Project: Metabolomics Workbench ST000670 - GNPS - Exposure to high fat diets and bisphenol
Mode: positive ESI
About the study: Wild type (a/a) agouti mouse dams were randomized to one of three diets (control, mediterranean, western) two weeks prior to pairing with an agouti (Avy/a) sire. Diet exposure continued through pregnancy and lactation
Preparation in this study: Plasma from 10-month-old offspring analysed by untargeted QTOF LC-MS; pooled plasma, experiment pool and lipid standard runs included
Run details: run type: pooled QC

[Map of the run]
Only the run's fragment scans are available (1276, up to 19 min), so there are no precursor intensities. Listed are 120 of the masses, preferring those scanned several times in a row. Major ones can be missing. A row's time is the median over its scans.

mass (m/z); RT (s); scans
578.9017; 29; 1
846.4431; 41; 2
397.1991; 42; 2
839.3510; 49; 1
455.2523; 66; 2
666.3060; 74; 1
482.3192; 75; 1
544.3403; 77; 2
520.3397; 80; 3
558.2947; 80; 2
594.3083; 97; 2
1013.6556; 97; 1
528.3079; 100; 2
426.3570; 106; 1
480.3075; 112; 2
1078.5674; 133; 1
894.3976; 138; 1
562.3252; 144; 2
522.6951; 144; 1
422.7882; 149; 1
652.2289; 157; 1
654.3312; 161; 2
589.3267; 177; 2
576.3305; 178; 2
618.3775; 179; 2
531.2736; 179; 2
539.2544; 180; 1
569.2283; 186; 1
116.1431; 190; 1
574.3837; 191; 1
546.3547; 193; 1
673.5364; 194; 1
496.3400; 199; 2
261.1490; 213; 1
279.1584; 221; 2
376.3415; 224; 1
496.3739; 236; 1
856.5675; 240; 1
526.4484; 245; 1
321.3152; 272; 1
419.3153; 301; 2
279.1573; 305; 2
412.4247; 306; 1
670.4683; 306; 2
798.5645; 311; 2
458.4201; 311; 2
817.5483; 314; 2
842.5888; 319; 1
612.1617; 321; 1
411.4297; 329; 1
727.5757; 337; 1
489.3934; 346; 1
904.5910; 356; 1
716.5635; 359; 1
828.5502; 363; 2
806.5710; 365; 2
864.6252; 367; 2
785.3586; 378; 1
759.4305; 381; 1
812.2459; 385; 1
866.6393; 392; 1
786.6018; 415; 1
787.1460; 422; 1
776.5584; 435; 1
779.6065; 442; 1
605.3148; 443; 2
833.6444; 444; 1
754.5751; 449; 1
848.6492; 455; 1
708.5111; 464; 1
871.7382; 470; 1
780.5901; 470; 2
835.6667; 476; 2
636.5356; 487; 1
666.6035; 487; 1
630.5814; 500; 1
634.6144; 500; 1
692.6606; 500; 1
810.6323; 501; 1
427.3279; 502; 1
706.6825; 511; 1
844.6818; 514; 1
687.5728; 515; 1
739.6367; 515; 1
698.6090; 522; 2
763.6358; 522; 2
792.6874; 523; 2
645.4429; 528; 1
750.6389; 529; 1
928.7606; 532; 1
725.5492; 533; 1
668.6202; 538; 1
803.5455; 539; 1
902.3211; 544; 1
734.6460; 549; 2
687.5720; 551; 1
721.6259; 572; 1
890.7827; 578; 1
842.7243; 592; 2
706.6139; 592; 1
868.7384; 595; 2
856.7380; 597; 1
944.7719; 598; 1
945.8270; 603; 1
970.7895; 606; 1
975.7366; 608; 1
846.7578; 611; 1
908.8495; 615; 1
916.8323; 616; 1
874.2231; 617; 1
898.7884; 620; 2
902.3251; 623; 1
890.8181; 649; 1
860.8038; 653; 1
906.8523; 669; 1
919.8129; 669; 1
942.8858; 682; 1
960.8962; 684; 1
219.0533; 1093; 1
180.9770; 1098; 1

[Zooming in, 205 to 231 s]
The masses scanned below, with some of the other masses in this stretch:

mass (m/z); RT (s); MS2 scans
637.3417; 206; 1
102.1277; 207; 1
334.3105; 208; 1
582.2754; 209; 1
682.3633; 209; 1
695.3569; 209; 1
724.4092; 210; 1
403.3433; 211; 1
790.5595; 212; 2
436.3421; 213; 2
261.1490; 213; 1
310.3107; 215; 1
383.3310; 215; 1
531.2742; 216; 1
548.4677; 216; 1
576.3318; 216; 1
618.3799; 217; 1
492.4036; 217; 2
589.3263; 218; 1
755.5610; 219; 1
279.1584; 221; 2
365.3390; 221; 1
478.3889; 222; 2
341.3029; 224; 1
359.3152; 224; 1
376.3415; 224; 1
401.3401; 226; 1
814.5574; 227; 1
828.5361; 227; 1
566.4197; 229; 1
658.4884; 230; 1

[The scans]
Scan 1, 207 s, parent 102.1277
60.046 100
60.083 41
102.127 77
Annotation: Best ion formula, uncertain: C6H16N+. Much of the strong signal is not assigned to this ion.

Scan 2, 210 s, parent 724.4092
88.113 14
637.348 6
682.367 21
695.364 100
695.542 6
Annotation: Fragments with one fitting formula: 88.113 C5H14N+. Candidate ion formulas, none certain: C41H58NO10+, score 0.09.

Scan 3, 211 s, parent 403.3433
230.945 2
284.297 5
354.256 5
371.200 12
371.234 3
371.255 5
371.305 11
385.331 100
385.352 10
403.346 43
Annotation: Losses from the precursor: H2O to 385.331. Candidate ion formulas, none certain: C24H43N4O+, score 0.55; C23H47O5+, score 0.43. Top candidate: [M+H]+ of C24H42N4O. Assuming C24H43N4O+: fragments: 385.331 C24H41N4+, 284.297 C18H38NO+.

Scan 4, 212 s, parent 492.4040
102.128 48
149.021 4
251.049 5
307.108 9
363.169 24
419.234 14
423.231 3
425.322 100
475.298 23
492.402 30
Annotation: Best ion formula, uncertain: C30H54NO4+. A better scan would help confirm this. Much of the strong signal is not assigned to this ion.

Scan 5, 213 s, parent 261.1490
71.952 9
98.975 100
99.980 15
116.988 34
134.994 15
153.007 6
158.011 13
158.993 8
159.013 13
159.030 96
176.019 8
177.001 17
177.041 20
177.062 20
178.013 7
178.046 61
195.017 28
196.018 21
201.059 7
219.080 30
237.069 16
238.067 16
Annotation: Ion formula C16H21O3+; adduct and structure open. This ion alone may not settle the call. Much of the strong signal is not assigned to this ion.

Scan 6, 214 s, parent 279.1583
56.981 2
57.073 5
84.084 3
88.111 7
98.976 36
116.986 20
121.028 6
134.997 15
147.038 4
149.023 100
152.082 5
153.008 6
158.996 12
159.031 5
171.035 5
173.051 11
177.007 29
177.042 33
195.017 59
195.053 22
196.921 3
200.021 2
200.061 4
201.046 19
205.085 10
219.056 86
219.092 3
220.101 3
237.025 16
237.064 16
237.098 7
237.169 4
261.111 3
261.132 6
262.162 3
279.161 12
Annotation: C16H23O4+; most likely C16H22O4 as [M+H]+. No structure assigned. Much of the strong signal is not assigned to this ion.

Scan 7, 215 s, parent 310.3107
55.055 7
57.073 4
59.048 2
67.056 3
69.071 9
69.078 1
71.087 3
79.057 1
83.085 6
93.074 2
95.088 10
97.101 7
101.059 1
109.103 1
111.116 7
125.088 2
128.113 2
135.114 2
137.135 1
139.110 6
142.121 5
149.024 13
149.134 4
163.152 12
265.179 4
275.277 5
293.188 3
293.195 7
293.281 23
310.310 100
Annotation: Ion formula C20H40NO+; adduct and structure open.

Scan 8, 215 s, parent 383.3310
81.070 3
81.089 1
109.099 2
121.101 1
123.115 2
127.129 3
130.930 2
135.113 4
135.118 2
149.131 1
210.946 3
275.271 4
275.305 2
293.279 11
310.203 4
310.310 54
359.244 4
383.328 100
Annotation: Best ion formula, uncertain: C27H43O+. This spectrum alone may not be enough to confirm it.

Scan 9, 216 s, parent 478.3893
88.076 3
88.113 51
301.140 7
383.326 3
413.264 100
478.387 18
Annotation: Ion formula C29H52NO4+; adduct and structure open. A better scan would help confirm this. Much of the strong signal is not assigned to this ion.

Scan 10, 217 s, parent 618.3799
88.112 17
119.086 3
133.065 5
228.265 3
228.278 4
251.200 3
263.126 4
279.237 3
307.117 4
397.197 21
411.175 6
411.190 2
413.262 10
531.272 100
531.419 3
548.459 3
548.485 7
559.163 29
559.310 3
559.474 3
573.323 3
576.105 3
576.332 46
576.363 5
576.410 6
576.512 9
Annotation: Losses from the precursor: C3H6 to 576.332. Fragments with one fitting formula: 88.112 C5H14N+.

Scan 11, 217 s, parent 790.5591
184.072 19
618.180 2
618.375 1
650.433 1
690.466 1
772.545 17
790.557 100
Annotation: Best ion formula, uncertain: C42H81NO10P+. (p = 0.90). Likely class: Glycerophospholipids.
Assigned peaks:
- 184.072 = C5H15NO4P+
- 690.466 = C36H69NO9P+
- 772.545 = C42H79NO9P+
- 790.557 = C42H81NO10P+ (precursor)

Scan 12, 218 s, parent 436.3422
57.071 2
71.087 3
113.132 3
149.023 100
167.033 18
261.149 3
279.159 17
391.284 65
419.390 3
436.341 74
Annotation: C26H46NO4+; most likely C26H42O4 as [M+NH4]+. No structure assigned. (p = 0.87). Likely class: Benzene and substituted derivatives. A better scan would help confirm this.
Assigned peaks:
- 149.023 = C8H5O3+
- 167.033 = C8H7O4+
- 279.159 = C16H23O4+
- 391.284 = C24H39O4+
- 436.341 = C26H46NO4+ (precursor)

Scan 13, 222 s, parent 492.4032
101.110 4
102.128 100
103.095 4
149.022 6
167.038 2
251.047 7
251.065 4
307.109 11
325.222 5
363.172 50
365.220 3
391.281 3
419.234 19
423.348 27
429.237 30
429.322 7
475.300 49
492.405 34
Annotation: Best ion formula, uncertain: C30H54NO4+. A better scan would help confirm this.

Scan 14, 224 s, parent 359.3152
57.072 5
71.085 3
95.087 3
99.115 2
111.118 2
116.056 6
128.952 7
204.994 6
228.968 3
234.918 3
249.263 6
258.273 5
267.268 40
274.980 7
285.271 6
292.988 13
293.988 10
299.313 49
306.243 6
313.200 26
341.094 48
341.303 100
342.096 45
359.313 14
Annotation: Ion formula C21H43O4+; adduct and structure open. A better scan would help confirm this.

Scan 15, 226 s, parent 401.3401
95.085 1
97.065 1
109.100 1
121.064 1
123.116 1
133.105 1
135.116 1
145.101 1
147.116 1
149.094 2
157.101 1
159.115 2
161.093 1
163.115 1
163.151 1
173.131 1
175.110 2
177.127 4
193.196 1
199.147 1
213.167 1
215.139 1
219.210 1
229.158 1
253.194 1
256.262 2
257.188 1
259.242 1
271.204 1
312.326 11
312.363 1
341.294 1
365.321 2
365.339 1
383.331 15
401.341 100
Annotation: C27H45O2+; most likely C27H44O2 as [M+H]+. No structure assigned. (p = 0.77). Likely class: Steroids and steroid derivatives.
Ranked candidates:
- 7alpha-Hydroxy-4-cholesten-3-one, CC(C)CCCC(C)C1CCC2C3C(O)C=C4CC(=O)CCC4(C)C3CCC12C as [M+H]+ 0.08
- alfacalcidol, C=C1C(=CC=C2CCCC3(C)C2CCC3C(C)CCCC(C)C)CC(O)CC1O as [M+H]+ 0.06
- 7alpha,25-dihydroxycholesterol, CC(CCCC(C)(C)O)C1CCC2C3C(O)C=C4CC(O)CCC4(C)C3CCC12C as [M+H-H2O]+ 0.04
- other 0.82
Assigned peaks:
- 95.085 = C7H11+
- 97.065 = C6H9O+
- 109.100 = C8H13+
- 121.064 = C8H9O+
- 123.116 = C9H15+
- 135.116 = C10H15+
- 145.101 = C11H13+
- 147.116 = C11H15+
- 157.101 = C12H13+
- 177.127 = C12H17O+
- 193.196 = C14H25+
- 199.147 = C15H19+
- 219.210 = C16H27+
- 229.158 = C16H21O+
- 257.188 = C18H25O+
- 259.242 = C19H31+
- 271.204 = C19H27O+
- 365.321 = C27H41+
- 383.331 = C27H43O+
- 401.341 = C27H45O2+ (precursor)

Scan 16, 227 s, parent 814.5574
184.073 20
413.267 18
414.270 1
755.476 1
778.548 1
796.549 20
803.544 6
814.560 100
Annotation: Likely the lipid PC 36:4;O2 (C44H80NO10P, [M+H]+). (p = 0.71).
Assigned peaks:
- 184.073 = C5H15NO4P+
- 796.549 = C44H79NO9P+
- 814.560 = C44H81NO10P+ (precursor)

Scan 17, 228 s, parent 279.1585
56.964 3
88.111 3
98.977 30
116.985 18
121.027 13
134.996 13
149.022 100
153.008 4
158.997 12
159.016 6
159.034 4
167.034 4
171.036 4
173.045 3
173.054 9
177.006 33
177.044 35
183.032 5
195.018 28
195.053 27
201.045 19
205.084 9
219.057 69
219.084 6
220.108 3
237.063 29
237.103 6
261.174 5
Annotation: C16H23O4+; most likely C16H22O4 as [M+H]+. No structure assigned. Much of the strong signal is not assigned to this ion.

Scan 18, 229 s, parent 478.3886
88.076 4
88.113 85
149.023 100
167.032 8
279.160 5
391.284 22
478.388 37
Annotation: Best ion formula, uncertain: C29H52NO4+. (p = 0.83).
Assigned peaks:
- 88.113 = C5H14N+
- 149.023 = C8H5O3+
- 279.160 = C16H23O4+
- 391.284 = C24H39O4+
- 478.388 = C29H52NO4+ (precursor)

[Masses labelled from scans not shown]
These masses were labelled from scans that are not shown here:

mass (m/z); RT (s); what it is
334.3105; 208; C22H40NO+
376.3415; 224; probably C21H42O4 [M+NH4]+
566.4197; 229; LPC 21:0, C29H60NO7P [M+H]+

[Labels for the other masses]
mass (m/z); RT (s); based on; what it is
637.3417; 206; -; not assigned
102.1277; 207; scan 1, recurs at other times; tentatively C6H16N+ (the spectrum may be mixed) (perhaps background, or a peak's tail)
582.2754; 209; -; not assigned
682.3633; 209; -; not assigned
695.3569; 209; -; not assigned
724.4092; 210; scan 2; not assigned
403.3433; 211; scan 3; not assigned
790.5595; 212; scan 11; tentatively C42H81NO10P+
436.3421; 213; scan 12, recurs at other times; probably C26H42O4 [M+NH4]+ (perhaps background, or a peak's tail)
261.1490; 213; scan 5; probably C16H21O3+ (the spectrum may be mixed)
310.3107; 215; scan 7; probably C20H40NO+
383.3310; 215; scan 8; tentatively C27H43O+
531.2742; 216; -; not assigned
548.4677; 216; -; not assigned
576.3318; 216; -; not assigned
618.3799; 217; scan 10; not assigned
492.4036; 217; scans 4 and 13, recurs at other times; tentatively C30H54NO4+ (the spectrum may be mixed) (perhaps background, or a peak's tail)
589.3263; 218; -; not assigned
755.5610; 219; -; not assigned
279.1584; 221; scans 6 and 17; probably C16H22O4 [M+H]+ (the spectrum may be mixed)
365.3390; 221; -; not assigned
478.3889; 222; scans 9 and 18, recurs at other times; probably C29H52NO4+ (the spectrum may be mixed) (perhaps background, or a peak's tail)
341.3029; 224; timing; probably [M+H-H2O]+ of the molecule that gives 376.3415 (C21H42O4)
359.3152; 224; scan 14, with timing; probably [M+H]+ of the molecule that gives 376.3415 (C21H42O4)
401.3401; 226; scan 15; probably C27H44O2 [M+H]+
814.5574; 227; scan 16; likely PC 36:4;O2, C44H80NO10P [M+H]+
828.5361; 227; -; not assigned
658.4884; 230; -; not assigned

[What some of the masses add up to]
- At 224 s, 3 masses probably come from one molecule, C21H42O4: 376.3415 [M+NH4]+, 359.3152 [M+H]+ and 341.3029 [M+H-H2O]+.